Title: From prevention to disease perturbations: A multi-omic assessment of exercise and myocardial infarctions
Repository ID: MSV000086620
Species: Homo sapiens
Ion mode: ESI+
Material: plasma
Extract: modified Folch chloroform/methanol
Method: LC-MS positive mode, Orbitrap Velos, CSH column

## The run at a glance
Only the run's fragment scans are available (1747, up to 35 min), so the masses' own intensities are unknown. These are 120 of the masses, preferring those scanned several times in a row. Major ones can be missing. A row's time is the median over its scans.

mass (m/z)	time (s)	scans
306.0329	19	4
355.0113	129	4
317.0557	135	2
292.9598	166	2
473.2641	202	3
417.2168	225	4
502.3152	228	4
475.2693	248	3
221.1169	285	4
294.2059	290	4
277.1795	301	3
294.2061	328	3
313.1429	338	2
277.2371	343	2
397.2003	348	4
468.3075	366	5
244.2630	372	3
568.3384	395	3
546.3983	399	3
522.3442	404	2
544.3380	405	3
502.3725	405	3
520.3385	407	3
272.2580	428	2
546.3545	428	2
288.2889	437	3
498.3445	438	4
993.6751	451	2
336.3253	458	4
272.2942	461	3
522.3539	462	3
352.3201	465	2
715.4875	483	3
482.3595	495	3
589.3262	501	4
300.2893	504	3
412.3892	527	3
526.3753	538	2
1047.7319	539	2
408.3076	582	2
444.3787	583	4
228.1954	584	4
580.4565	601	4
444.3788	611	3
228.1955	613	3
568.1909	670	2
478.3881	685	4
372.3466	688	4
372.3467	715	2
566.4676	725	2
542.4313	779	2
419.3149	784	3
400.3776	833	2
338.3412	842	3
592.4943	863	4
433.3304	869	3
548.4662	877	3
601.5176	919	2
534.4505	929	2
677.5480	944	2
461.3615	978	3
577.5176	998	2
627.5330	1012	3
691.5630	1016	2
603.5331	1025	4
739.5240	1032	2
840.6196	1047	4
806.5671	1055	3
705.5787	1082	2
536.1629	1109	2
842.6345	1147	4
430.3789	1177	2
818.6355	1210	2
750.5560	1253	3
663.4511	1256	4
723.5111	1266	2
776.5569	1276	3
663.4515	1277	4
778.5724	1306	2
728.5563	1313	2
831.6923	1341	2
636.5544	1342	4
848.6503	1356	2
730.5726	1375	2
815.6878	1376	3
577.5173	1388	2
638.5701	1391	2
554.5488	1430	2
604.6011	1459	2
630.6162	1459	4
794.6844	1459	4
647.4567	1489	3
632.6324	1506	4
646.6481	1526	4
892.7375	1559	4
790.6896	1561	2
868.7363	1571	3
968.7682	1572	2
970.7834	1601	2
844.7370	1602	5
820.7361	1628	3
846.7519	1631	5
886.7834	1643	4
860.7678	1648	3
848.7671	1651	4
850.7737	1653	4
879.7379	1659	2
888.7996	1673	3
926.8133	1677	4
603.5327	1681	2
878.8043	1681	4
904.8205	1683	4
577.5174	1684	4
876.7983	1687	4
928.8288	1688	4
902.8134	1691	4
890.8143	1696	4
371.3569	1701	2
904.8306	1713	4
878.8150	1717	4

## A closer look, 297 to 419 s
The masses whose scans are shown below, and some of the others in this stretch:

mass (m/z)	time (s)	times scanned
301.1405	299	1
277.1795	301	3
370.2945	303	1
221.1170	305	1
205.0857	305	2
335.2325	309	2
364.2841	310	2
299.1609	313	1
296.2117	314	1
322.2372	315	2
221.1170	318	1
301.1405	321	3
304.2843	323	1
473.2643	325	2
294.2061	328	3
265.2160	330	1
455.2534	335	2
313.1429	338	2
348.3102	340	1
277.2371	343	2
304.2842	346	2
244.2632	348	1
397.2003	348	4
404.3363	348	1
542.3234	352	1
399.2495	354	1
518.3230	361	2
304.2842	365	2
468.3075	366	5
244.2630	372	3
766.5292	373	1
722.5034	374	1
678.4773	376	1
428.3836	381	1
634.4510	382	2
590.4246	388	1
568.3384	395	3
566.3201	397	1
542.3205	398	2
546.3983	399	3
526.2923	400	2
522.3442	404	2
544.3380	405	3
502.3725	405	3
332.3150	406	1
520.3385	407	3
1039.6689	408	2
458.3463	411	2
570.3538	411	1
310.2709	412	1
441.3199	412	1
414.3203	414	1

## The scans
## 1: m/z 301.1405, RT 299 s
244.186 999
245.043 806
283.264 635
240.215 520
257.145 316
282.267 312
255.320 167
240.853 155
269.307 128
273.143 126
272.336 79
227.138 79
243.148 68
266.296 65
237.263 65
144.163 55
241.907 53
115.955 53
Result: Tentative composition C16H22NaO4+. Another ion of the same compound would help confirm this.

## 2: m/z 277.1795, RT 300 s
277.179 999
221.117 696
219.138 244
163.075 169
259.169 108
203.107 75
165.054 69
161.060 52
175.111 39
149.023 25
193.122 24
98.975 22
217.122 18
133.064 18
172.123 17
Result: Composition C17H25O3+; not identified further. (p = 1.00).
Peak formulas, by exact mass:
m/z 161.060 C10H9O2+
m/z 163.075 C10H11O2+
m/z 165.054 C9H9O3+
m/z 175.111 C12H15O+
m/z 203.107 C13H15O2+ loss of C4H10O
m/z 219.138 C14H19O2+ loss of C3H6O
m/z 221.117 C13H17O3+ loss of C4H8
m/z 259.169 C17H23O2+ loss of H2O
m/z 277.179 C17H25O3+ (precursor)

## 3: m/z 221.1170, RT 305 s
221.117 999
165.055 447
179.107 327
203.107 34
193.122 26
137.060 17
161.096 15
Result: Composition C13H17O3+; not identified further. (p = 1.00).
Peak formulas, by exact mass:
m/z 165.055 C9H9O3+ loss of C4H8
m/z 179.107 C11H15O2+ loss of C2H2O
m/z 193.122 C12H17O2+ loss of CO
m/z 203.107 C13H15O2+ loss of H2O
m/z 221.117 C13H17O3+ (precursor)

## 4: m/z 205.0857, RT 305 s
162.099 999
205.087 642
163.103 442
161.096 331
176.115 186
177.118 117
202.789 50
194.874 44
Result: Tentative composition C12H13O3+. A better scan would help confirm this.

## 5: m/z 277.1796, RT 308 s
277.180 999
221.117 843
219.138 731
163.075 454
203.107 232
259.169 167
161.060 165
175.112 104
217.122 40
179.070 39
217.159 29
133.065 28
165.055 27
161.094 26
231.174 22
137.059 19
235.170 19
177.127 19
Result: Composition C17H25O3+; not identified further. (p = 1.00).
Peak formulas, by exact mass:
m/z 161.060 C10H9O2+
m/z 163.075 C10H11O2+
m/z 175.112 C12H15O+
m/z 179.070 C10H11O3+ loss of C7H14
m/z 203.107 C13H15O2+ loss of C4H10O
m/z 217.122 C14H17O2+ loss of C3H8O
m/z 219.138 C14H19O2+ loss of C3H6O
m/z 221.117 C13H17O3+ loss of C4H8
m/z 259.169 C17H23O2+ loss of H2O
m/z 277.180 C17H25O3+ (precursor)

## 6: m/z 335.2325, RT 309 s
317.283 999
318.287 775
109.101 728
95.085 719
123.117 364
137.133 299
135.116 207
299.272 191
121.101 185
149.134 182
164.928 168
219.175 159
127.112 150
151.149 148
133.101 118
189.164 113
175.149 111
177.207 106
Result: Tentative composition C19H31N2O3+. A better scan would help confirm this. (p = 0.81).
Peak formulas, by exact mass:
m/z 95.085 C7H11+
m/z 109.101 C8H13+
m/z 121.101 C9H13+
m/z 123.117 C9H15+
m/z 127.112 C8H15O+
m/z 133.101 C10H13+
m/z 135.116 C10H15+
m/z 137.133 C10H17+
m/z 151.149 C11H19+
m/z 189.164 C14H21+
m/z 219.175 C15H23O+

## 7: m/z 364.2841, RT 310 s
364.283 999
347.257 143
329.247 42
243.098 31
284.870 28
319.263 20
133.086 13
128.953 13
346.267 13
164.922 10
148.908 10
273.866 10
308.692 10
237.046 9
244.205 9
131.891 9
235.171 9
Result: Composition C22H38NO3+; not identified further. (p = 0.93).
Chance of each structure for C22H34O3 [M+NH4]+:
CCC1(O)CCCC2C3CCC4CC(=O)CCC4(C)C3C(=O)CC21C (0.09)
CC(=O)C1C(CO)CC2C3CCC4CC(=O)CCC4(C)C3CCC21C (0.03)
not listed (0.88)
Peak formulas, by exact mass:
m/z 244.205 C17H26N+
m/z 319.263 C21H35O2+ loss of CH3NO
m/z 329.247 C22H33O2+ loss of H2O + NH3
m/z 347.257 C22H35O3+ loss of NH3
m/z 364.283 C22H38NO3+ (precursor)

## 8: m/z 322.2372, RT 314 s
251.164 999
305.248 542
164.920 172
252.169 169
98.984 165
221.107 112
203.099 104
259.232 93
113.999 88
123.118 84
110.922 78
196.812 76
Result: Tentative composition C19H32NO3+.

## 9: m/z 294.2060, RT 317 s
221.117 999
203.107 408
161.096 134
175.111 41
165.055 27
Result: Composition C17H28NO3+; not identified further. (p = 1.00). Class: Benzene and substituted derivatives.
Peak formulas, by exact mass:
m/z 161.096 C11H13O+
m/z 175.111 C12H15O+
m/z 221.117 C13H17O3+ loss of C4H11N

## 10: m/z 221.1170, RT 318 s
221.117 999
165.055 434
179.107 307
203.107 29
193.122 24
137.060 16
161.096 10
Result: Composition C13H17O3+; not identified further. (p = 1.00).
Peak formulas, by exact mass:
m/z 165.055 C9H9O3+ loss of C4H8
m/z 179.107 C11H15O2+ loss of C2H2O
m/z 193.122 C12H17O2+ loss of CO
m/z 203.107 C13H15O2+ loss of H2O
m/z 221.117 C13H17O3+ (precursor)

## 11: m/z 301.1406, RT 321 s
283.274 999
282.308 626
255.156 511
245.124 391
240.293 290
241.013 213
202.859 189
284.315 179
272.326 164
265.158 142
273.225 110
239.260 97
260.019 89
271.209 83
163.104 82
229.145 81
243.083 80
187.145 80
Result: Tentative composition C16H22NaO4+. A better scan would help confirm this.

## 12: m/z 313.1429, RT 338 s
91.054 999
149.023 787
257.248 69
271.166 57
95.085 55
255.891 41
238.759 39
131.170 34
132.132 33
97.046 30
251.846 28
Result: Benzyl butyl phthalate, CCCCOC(=O)c1ccccc1C(=O)OCc1ccccc1 or a close isomer (C19H20O4, [M+H]+). (p = 0.93). Class: Benzene and substituted derivatives.
Peak formulas, by exact mass:
m/z 91.054 C7H7+
m/z 95.085 C7H11+
m/z 149.023 C8H5O3+

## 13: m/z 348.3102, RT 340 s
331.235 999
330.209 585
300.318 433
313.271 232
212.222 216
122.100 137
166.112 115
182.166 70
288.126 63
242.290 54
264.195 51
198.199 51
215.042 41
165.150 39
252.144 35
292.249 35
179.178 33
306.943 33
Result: Tentative composition C19H42NO4+.

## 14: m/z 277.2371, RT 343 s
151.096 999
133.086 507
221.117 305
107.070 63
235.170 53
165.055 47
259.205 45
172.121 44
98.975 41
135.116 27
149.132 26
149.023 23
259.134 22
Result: Likely formula C15H32O4 ([M+H]+, ion C15H33O4+). (p = 0.94). Class: Organooxygen compounds.
Chance of each structure for C15H32O4 [M+H]+:
2-[2-(2-nonoxyethoxy)ethoxy]ethanol, CCCCCCCCCOCCOCCOCCO (0.38)
not listed (0.62)
Peak formulas, by exact mass:
m/z 107.070 C4H11O3+
m/z 151.096 C6H15O4+

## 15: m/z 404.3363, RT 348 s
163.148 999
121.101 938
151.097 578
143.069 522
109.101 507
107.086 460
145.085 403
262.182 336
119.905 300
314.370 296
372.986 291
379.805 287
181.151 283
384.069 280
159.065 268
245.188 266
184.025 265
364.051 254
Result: Tentative composition C22H46NO5+. (p = 0.56).
Chance of each structure for C22H42O5 [M+NH4]+:
3-(10-hydroxydecanoyloxy)dodecanoic acid, CCCCCCCCCC(CC(=O)O)OC(=O)CCCCCCCCCO (0.10)
2-(2-hydroxyethoxy)ethyl (Z,12R)-12-hydroxyoctadec-9-enoate, CCCCCCC(O)CC=CCCCCCCCC(=O)OCCOCCO (0.03)
not listed (0.87)
Peak formulas, by exact mass:
m/z 107.086 C8H11+
m/z 109.101 C8H13+
m/z 121.101 C9H13+
m/z 143.069 C7H11O3+
m/z 151.097 C6H15O4+
m/z 159.065 C7H11O4+
m/z 163.148 C12H19+

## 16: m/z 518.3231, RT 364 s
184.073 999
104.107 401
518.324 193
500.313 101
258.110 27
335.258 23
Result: Lipid: LPC 18:3 (C26H48NO7P, [M+H]+). The chain is known only by its carbons and double bonds.
Peak formulas, by exact mass:
m/z 104.107 C5H14NO+
m/z 184.073 C5H15NO4P+
m/z 500.313 C26H47NO6P+ loss of H2O
m/z 518.324 C26H49NO7P+ (precursor)

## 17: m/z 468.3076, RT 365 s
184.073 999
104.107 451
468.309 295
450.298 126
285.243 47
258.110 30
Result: LPC 14:0, C22H46NO7P, [M+H]+; lysophosphatidylcholine by its class-specific fragments.
Peak formulas, by exact mass:
m/z 104.107 C5H14NO+
m/z 184.073 C5H15NO4P+
m/z 285.243 C17H33O3+
m/z 450.298 C22H45NO6P+ loss of H2O
m/z 468.309 C22H47NO7P+ (precursor)

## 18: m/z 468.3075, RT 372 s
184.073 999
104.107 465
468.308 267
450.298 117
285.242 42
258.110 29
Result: lysophosphatidylcholine; LPC 14:0; C22H46NO7P; [M+H]+.
Peak formulas, by exact mass:
m/z 104.107 C5H14NO+
m/z 184.073 C5H15NO4P+
m/z 285.242 C17H33O3+
m/z 450.298 C22H45NO6P+ loss of H2O
m/z 468.308 C22H47NO7P+ (precursor)

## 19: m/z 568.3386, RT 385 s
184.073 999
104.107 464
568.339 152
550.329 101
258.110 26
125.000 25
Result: lysophosphatidylcholine; LPC 22:6; C30H50NO7P; [M+H]+.
Peak formulas, by exact mass:
m/z 104.107 C5H14NO+
m/z 184.073 C5H15NO4P+
m/z 550.329 C30H49NO6P+ loss of H2O
m/z 568.339 C30H51NO7P+ (precursor)

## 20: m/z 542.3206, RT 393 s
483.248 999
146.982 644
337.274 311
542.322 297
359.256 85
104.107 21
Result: Likely formula C26H50NO7P ([M+Na]+, ion C26H50NNaO7P+). (p = 0.96).
Peak formulas, by exact mass:
m/z 146.982 C2H5NaO4P+
m/z 337.274 C21H37O3+
m/z 359.256 C21H36NaO3+
m/z 483.248 C23H41NaO7P+ loss of C3H9N
m/z 542.322 C26H50NNaO7P+ (precursor)

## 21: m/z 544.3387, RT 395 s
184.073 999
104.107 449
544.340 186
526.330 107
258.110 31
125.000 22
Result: lysophosphatidylcholine; LPC 20:4; C28H50NO7P; [M+H]+. The chain is known only by its carbons and double bonds.
Peak formulas, by exact mass:
m/z 104.107 C5H14NO+
m/z 184.073 C5H15NO4P+
m/z 526.330 C28H49NO6P+ loss of H2O
m/z 544.340 C28H51NO7P+ (precursor)

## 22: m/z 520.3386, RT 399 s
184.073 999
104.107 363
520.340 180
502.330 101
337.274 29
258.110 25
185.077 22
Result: lysophosphatidylcholine; LPC 18:2; C26H50NO7P; [M+H]+. The chain is known only by its carbons and double bonds.
Peak formulas, by exact mass:
m/z 104.107 C5H14NO+
m/z 184.073 C5H15NO4P+
m/z 502.330 C26H49NO6P+ loss of H2O
m/z 520.340 C26H51NO7P+ (precursor)

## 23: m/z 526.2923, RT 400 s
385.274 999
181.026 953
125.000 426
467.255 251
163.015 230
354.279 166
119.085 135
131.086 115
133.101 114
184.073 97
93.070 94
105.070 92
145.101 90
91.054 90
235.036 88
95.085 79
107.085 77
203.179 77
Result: Composition C27H45NO7P+; not identified further. (p = 1.00). Class: Glycerophospholipids.
Peak formulas, by exact mass:
m/z 91.054 C7H7+
m/z 93.070 C7H9+
m/z 95.085 C7H11+
m/z 105.070 C8H9+
m/z 107.085 C8H11+
m/z 119.085 C9H11+
m/z 125.000 C2H6O4P+
m/z 131.086 C10H11+
m/z 133.101 C10H13+
m/z 145.101 C11H13+
m/z 163.015 C5H8O4P+
m/z 181.026 C5H10O5P+
m/z 184.073 C5H15NO4P+
m/z 203.179 C15H23+
m/z 235.036 C8H12O6P+
m/z 354.279 C24H36NO+
m/z 385.274 C25H37O3+
m/z 467.255 C25H40O6P+ loss of C2H5NO

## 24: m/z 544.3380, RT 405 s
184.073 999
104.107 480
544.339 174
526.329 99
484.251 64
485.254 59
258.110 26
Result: Level 3: LPC 20:4 | C28H50NO7P | [M+H]+.
Peak formulas, by exact mass:
m/z 104.107 C5H14NO+
m/z 184.073 C5H15NO4P+
m/z 526.329 C28H49NO6P+ loss of H2O
m/z 544.339 C28H51NO7P+ (precursor)

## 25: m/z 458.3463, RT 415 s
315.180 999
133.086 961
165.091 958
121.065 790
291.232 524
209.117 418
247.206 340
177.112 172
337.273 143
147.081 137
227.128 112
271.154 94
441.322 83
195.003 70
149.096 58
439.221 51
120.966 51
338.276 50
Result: Likely formula C25H44O6 ([M+NH4]+, ion C25H48NO6+). (p = 1.00).
Chance of each structure for C25H44O6 [M+NH4]+:
CCCCCCC(C)(C)c1ccc(OCCOCCOCCOCCOCCO)cc1 (0.43)
CCCCCCCCCc1ccc(OCCOCCOCCOCCOCCO)cc1 (0.11)
CCCCCC(C)(CC)c1ccc(OCCOCCOCCOCCOCCO)cc1 (0.04)
CCC(C)CCC(CC)c1ccc(OCCOCCOCCOCCOCCO)cc1 (0.04)
not listed (0.38)
Peak formulas, by exact mass:
m/z 121.065 C8H9O+
m/z 147.081 C10H11O+
m/z 149.096 C10H13O+
m/z 165.091 C10H13O2+
m/z 209.117 C12H17O3+
m/z 227.128 C12H19O4+
m/z 247.206 C17H27O+
m/z 271.154 C14H23O5+
m/z 315.180 C16H27O6+
m/z 337.273 C21H37O3+
m/z 441.322 C25H45O6+ loss of NH3

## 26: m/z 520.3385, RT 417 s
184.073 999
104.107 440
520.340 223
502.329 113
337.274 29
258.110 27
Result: Lipid: LPC 18:2 (C26H50NO7P, [M+H]+). Double-bond position and branching are not determined.
Peak formulas, by exact mass:
m/z 104.107 C5H14NO+
m/z 184.073 C5H15NO4P+
m/z 502.329 C26H49NO6P+ loss of H2O
m/z 520.340 C26H51NO7P+ (precursor)

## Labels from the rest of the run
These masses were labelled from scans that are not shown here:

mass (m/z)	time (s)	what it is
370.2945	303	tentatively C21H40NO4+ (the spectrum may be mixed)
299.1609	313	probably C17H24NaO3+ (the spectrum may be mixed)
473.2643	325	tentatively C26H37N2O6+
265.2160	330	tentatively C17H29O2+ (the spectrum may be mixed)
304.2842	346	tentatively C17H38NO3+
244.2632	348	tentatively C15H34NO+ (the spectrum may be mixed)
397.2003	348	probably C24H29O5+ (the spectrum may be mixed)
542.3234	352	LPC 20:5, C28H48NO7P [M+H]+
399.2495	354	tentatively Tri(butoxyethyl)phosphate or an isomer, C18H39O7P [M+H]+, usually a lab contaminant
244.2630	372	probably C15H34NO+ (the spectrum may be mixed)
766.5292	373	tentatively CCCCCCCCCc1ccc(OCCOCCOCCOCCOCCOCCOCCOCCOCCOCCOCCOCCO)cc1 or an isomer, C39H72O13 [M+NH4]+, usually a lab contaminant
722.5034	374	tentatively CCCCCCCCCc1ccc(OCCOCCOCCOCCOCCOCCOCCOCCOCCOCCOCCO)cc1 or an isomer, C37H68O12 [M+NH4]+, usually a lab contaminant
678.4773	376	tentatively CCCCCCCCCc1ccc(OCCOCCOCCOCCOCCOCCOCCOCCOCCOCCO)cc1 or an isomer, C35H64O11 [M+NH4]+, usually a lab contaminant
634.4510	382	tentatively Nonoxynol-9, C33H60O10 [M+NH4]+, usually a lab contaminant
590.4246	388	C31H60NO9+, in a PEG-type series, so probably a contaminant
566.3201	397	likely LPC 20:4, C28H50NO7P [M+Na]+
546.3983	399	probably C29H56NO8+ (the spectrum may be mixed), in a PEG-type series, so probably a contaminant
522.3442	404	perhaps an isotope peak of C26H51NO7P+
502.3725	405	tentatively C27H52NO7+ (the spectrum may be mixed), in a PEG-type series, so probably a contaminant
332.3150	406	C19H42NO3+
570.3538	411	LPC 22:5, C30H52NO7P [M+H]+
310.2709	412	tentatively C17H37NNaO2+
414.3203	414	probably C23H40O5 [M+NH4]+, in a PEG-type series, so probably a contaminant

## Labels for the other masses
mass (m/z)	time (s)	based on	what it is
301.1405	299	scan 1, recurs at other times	tentatively C16H22NaO4+ (perhaps background, or a peak's tail)
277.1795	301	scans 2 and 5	C17H25O3+
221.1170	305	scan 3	C13H17O3+
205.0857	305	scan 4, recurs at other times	tentatively C12H13O3+ (perhaps background, or a peak's tail)
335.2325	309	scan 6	tentatively C19H31N2O3+
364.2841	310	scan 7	C22H38NO3+
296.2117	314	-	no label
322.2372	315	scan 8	tentatively C19H32NO3+
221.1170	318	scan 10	C13H17O3+
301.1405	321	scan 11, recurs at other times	tentatively C16H22NaO4+ (perhaps background, or a peak's tail)
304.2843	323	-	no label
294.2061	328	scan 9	C17H28NO3+
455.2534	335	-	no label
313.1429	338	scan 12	Benzyl butyl phthalate or an isomer, C19H20O4 [M+H]+, usually a lab contaminant
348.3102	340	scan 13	tentatively C19H42NO4+
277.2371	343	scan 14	probably C15H32O4 [M+H]+
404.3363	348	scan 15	tentatively C22H46NO5+
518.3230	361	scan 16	LPC 18:3, C26H48NO7P [M+H]+
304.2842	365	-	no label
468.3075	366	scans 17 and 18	LPC 14:0, C22H46NO7P [M+H]+
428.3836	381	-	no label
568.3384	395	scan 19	LPC 22:6, C30H50NO7P [M+H]+
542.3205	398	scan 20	probably C26H50NO7P [M+Na]+
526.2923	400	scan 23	C27H45NO7P+
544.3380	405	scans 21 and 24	LPC 20:4, C28H50NO7P [M+H]+
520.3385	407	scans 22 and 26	LPC 18:2, C26H50NO7P [M+H]+
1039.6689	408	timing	probably [2M+H]+ of the molecule that gives 520.3385 (LPC 18:2)
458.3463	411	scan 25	probably C25H44O6 [M+NH4]+, in a PEG-type series, so probably a contaminant
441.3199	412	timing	probably [M+H]+ of the molecule that gives 458.3463 (C25H44O6), in a PEG-type series, so probably a contaminant

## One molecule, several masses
- At 407 s, 2 masses probably come from one molecule, LPC 18:2 (C26H50NO7P): 520.3385 [M+H]+ and 1039.6689 [2M+H]+.
- At 411 s, 2 masses probably come from one molecule, C25H44O6, in a PEG-type series, so probably a contaminant: 458.3463 [M+NH4]+ and 441.3199 [M+H]+.